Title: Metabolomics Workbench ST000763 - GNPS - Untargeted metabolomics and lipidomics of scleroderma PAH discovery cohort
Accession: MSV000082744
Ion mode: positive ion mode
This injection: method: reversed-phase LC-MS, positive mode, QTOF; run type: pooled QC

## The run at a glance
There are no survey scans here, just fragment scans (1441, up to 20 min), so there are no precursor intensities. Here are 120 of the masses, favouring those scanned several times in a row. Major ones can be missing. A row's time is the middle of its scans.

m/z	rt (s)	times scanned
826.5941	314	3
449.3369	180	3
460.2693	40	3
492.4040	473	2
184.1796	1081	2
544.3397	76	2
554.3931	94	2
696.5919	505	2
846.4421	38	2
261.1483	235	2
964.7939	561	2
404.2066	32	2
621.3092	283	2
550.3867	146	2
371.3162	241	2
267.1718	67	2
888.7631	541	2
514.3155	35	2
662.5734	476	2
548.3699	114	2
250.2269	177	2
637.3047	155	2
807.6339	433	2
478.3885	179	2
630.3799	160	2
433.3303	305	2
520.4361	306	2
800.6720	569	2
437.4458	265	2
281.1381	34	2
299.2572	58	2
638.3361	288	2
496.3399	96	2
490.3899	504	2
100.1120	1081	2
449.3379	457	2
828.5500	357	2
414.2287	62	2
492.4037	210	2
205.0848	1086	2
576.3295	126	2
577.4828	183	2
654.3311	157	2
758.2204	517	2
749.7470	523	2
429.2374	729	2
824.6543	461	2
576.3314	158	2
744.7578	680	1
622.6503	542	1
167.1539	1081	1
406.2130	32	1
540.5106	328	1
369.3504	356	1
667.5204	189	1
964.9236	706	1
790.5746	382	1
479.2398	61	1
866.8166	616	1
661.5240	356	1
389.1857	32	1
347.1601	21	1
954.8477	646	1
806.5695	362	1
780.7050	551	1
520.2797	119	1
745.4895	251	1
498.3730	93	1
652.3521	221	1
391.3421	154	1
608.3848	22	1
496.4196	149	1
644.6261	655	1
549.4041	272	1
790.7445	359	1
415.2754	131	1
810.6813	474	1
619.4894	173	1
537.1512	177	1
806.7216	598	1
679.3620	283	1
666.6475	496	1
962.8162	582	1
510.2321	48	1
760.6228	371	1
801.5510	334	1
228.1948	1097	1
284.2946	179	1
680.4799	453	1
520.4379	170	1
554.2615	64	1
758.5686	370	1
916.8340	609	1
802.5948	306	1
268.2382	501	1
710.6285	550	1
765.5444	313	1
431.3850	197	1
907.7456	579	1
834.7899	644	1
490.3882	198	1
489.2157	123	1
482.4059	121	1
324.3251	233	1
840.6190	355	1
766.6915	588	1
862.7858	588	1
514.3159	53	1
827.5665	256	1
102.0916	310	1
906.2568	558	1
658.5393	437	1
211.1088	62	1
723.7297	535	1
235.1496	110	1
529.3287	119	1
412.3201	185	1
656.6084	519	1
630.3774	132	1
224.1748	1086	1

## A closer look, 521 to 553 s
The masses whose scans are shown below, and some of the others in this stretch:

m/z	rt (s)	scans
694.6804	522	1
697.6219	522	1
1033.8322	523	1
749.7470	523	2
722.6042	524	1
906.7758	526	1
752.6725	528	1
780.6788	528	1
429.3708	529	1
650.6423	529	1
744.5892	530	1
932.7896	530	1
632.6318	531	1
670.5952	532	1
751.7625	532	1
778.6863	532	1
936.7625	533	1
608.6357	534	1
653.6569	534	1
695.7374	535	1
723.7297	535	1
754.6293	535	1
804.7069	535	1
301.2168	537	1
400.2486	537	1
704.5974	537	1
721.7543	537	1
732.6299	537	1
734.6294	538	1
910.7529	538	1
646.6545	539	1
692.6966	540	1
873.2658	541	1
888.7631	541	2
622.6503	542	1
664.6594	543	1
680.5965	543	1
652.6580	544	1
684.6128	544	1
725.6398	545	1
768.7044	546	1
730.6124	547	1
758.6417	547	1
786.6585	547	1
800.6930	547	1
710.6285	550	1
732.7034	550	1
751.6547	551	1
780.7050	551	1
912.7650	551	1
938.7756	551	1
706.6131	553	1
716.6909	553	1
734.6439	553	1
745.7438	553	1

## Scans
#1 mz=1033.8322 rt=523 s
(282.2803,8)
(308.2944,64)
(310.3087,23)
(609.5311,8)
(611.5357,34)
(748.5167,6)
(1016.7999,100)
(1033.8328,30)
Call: Tentative composition C61H114N2O8P+.
Chance of each structure for C61H110NO8P [M+NH4]+: CCC=CCC=CCC=CCC=CCC=CCCCCCCCCCCCCCCCCCCCCCC(=O)OCC(O)COP(=O)(O)OCCNC(=O)CCCCCCCCCC=CCCCCCC, p=14% | CCCCC=CCCCCCCCCCCCCOCC(COP(=O)(O)OCCNC(=O)CCCCCCCCCC=CCCCCCC)OC(=O)CCCC=CCC=CCC=CCC=CCCCCC, p=12% | other, p=74%
Peak assignments: 282.2803 = C18H36NO+ | 308.2944 = C20H38NO+ | 1016.7999 = C61H111NO8P+ | 1033.8328 = C61H114N2O8P+ precursor

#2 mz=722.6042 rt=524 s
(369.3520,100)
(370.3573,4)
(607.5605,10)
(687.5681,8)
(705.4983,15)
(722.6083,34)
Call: Probably CE 20:4;O2, C47H76O4, as [M+NH4]+.
Peak assignments: 369.3520 = C27H45+ | 687.5681 = C47H75O3+ | 722.6083 = C47H80NO4+ precursor

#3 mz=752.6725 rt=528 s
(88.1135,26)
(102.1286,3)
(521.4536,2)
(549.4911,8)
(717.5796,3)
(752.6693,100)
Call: Small ions: 102.1286 C6H16N+, 88.1135 C5H14N+. No confident formula. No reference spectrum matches.

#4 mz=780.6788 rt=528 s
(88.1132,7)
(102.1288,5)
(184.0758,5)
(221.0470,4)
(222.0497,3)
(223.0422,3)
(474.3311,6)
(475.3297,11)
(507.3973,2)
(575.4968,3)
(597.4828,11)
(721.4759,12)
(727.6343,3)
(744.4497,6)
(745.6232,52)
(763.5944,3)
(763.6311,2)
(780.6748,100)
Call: Small ions: 102.1288 C6H16N+, 88.1132 C5H14N+. No confident formula. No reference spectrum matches.

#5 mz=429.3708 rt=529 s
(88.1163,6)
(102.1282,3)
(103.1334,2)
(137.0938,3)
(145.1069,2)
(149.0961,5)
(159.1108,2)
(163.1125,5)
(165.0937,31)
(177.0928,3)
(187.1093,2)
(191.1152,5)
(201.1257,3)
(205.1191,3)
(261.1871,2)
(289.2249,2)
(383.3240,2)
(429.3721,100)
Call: Tentative composition C29H49O2+.

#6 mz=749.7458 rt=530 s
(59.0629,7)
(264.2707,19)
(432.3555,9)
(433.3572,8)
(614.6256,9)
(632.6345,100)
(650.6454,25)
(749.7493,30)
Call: Probably Cer 48:2;O2, C48H93NO3, as [M+NH4]+.
Peak assignments: 264.2707 = C18H34N+ | 632.6345 = C42H82NO2+ | 650.6454 = C42H84NO3+ | 749.7493 = C48H97N2O3+ precursor

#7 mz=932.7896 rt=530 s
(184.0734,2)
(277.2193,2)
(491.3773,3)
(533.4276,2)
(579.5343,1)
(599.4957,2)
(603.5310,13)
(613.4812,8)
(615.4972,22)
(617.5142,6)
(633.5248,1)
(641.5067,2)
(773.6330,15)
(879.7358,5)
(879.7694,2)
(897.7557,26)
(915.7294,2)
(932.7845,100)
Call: Precursor loses H2O + NH3 to 897.7557. No confident formula. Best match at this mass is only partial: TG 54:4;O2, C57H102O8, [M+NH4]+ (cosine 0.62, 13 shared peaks).

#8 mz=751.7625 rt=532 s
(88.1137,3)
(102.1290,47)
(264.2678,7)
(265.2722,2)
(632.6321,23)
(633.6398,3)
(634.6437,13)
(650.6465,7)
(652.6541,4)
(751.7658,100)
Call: Small ions: 102.1290 C6H16N+. Candidate ion formulas, none certain: C48H99N2O3+ 0.14. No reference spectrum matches.

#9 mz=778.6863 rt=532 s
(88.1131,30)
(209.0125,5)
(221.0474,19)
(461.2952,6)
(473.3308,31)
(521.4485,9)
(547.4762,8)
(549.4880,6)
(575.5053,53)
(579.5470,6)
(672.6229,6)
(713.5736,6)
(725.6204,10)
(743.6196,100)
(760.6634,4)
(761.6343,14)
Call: Tentative composition C48H92NO6+. This scan alone may not settle the call.

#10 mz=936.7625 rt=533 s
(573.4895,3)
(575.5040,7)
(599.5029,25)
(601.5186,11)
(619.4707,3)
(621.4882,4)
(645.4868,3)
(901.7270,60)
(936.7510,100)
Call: Tentative composition C59H102NO7+.
Peak assignments: 573.4895 = C37H65O4+ | 575.5040 = C37H67O4+ | 599.5029 = C39H67O4+ | 601.5186 = C39H69O4+ | 619.4707 = C41H63O4+ | 621.4882 = C41H65O4+ | 901.7270 = C59H97O6+

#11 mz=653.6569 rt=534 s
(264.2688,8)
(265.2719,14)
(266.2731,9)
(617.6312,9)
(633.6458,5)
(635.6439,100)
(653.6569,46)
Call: Candidate ion formulas, none certain: C41H85N2O3+ 0.90. Top candidate: [M+H]+ of C41H84N2O3. If C41H85N2O3+: assigned ions: 635.6439 C41H83N2O2+, 617.6312 C41H81N2O+, 264.2688 C18H34N+. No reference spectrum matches.

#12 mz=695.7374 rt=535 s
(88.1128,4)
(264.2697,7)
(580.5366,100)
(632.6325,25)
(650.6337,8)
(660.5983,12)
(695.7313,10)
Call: Reads as inorganic or metal-containing ion.

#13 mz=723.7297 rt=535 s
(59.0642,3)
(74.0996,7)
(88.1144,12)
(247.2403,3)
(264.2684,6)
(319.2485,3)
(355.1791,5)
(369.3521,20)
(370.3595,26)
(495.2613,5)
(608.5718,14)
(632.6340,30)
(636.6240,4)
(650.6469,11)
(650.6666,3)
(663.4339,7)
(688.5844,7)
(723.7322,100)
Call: Candidate ion formulas, none certain: C46H95N2O3+ 0.11. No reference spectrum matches.

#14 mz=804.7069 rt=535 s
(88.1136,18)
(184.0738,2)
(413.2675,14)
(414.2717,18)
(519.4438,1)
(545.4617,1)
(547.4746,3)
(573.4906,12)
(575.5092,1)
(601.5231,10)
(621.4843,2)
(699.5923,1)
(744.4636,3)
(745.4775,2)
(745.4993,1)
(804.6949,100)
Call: The ion is C50H94NO6+. This scan alone may not settle the call.

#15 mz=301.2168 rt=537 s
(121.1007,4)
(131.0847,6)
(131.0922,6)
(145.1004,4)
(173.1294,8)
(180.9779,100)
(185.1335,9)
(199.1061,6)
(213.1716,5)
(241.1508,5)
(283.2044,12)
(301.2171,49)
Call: C20H29O2+; most likely C20H28O2 as [M+H]+. No structure assigned. Much of the strong signal is not assigned to this ion.

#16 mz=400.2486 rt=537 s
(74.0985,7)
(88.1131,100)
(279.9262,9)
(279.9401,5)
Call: Small ions: 88.1131 C5H14N+. Candidate ion formulas, none certain: C24H34NO4+ 0.30. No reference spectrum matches.

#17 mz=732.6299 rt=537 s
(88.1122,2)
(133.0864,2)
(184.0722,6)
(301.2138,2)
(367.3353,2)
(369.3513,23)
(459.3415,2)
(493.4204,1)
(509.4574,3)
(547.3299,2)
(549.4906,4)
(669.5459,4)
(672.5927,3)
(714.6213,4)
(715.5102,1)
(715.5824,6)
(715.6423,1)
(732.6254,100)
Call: Precursor loses H2O to 714.6213. Small ions: 88.1122 C5H14N+. No confident formula. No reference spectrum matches.

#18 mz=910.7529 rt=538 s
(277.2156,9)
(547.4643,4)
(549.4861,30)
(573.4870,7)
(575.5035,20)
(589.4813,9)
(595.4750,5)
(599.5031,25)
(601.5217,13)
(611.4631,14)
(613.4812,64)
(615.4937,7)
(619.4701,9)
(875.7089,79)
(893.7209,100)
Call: C57H100NO7+; most likely C57H96O7 as [M+NH4]+. No structure assigned.
Peak assignments: 277.2156 = C18H29O2+ | 549.4861 = C35H65O4+ | 573.4870 = C37H65O4+ | 575.5035 = C37H67O4+ | 589.4813 = C37H65O5+ | 595.4750 = C39H63O4+ | 599.5031 = C39H67O4+ | 601.5217 = C39H69O4+ | 613.4812 = C39H65O5+ | 875.7089 = C57H95O6+ | 893.7209 = C57H97O7+

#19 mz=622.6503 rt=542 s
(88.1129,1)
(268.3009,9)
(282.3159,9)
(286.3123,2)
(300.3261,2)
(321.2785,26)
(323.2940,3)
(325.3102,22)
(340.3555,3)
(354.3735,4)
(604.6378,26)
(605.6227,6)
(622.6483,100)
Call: C41H84NO2+; most likely C41H83NO2 as [M+H]+. No structure assigned.
Chance of each structure for C41H83NO2 [M+H]+: CCCCCCCCCCCCCCCCCCCCCCC(=O)NC(C)C(O)CCCCCCCCCCCCCCC (in silico), p=18% | other, p=82%
Peak assignments: 88.1129 = C5H14N+ | 268.3009 = C18H38N+ | 282.3159 = C19H40N+ | 286.3123 = C18H40NO+ | 300.3261 = C19H42NO+ | 323.2940 = C21H39O2+ | 325.3102 = C21H41O2+ | 354.3735 = C23H48NO+ | 604.6378 = C41H82NO+ | 605.6227 = C41H81O2+ | 622.6483 = C41H84NO2+ precursor

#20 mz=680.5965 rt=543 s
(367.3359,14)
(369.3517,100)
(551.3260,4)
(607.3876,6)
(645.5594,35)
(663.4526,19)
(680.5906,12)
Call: C45H78NO3+; most likely C45H74O3 as [M+NH4]+. No structure assigned. Likely class: Steroids and steroid derivatives.
Peak assignments: 367.3359 = C27H43+ | 369.3517 = C27H45+ | 645.5594 = C45H73O2+

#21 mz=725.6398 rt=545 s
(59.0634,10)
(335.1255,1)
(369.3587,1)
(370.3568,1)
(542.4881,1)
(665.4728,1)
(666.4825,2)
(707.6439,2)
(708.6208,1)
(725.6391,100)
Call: The ion is C43H85N2O6+. This ion alone may not settle the call.

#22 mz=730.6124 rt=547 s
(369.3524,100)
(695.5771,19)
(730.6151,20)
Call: Probably CE 22:6;O, C49H76O3, as [M+NH4]+.
Peak assignments: 369.3524 = C27H45+ | 695.5771 = C49H75O2+ | 730.6151 = C49H80NO3+ precursor

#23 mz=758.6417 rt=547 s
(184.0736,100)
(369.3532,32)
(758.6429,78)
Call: Probably PE O-39:0, C44H90NO7P, as [M+H-H2O]+.
Peak assignments: 184.0736 = C5H15NO4P+ | 369.3532 = C27H45+ | 758.6429 = C44H89NO6P+ precursor

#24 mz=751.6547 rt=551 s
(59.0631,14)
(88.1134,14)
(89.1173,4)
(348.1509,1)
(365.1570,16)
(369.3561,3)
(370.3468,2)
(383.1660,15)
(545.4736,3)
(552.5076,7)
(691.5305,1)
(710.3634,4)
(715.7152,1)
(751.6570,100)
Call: Tentative composition C45H87N2O6+. This ion alone may not settle the call.

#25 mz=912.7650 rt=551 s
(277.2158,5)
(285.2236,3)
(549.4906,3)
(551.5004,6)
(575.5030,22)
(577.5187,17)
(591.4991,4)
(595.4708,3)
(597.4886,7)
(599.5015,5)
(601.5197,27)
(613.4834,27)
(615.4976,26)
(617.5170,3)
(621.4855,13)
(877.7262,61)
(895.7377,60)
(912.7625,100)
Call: Tentative composition C57H102NO7+.
Peak assignments: 277.2158 = C18H29O2+ | 285.2236 = C20H29O+ | 549.4906 = C35H65O4+ | 575.5030 = C37H67O4+ | 577.5187 = C37H69O4+ | 591.4991 = C37H67O5+ | 595.4708 = C39H63O4+ | 597.4886 = C39H65O4+ | 599.5015 = C39H67O4+ | 601.5197 = C39H69O4+ | 613.4834 = C39H65O5+ | 615.4976 = C39H67O5+ | 617.5170 = C39H69O5+ | 877.7262 = C57H97O6+ | 895.7377 = C57H99O7+ | 912.7625 = C57H102NO7+ precursor

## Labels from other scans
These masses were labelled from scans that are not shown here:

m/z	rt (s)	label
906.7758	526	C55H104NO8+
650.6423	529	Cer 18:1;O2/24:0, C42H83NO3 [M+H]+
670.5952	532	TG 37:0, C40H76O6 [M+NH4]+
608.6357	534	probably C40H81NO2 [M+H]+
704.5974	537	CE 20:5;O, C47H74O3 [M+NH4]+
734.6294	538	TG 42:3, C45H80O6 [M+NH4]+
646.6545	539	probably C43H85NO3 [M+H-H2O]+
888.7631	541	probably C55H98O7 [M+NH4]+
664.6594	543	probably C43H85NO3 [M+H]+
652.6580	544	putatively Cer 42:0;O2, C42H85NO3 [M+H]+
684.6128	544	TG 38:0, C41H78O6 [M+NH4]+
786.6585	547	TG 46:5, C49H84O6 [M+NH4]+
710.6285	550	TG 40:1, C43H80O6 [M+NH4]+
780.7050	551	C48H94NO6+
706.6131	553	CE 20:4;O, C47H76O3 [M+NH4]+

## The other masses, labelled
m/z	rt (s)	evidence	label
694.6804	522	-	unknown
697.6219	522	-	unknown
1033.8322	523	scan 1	tentatively C61H114N2O8P+
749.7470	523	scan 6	likely Cer 48:2;O2, C48H93NO3 [M+NH4]+
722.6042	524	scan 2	likely CE 20:4;O2, C47H76O4 [M+NH4]+
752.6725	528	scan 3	unknown
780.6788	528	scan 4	unknown
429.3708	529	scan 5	tentatively C29H49O2+
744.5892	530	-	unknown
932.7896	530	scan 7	unknown
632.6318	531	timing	probably [M+H-H2O]+ of the molecule that gives 650.6423 (Cer 18:1;O2/24:0)
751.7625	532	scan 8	unknown
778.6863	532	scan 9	tentatively C48H92NO6+
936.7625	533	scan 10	tentatively C59H102NO7+
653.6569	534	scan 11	unknown
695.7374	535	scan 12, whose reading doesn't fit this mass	unknown
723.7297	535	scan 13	unknown
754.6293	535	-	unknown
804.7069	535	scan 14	probably C50H94NO6+
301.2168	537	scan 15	probably C20H28O2 [M+H]+ (the spectrum may be mixed)
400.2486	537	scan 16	unknown
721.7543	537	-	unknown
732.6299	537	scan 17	unknown
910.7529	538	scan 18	probably C57H96O7 [M+NH4]+
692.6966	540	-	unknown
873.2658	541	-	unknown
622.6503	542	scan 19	probably C41H83NO2 [M+H]+
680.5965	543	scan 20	probably C45H74O3 [M+NH4]+
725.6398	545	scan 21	probably C43H85N2O6+
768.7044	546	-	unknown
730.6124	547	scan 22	likely CE 22:6;O, C49H76O3 [M+NH4]+
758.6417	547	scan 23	likely PE O-39:0, C44H90NO7P [M+H-H2O]+
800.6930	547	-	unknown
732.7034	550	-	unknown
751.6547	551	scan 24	tentatively C45H87N2O6+
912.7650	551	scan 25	tentatively C57H102NO7+
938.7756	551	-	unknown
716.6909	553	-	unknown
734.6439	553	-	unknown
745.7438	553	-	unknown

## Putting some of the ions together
- At 529 s, 2 masses probably come from one molecule, Cer 18:1;O2/24:0 (C42H83NO3): 650.6423 [M+H]+ and 632.6318 [M+H-H2O]+.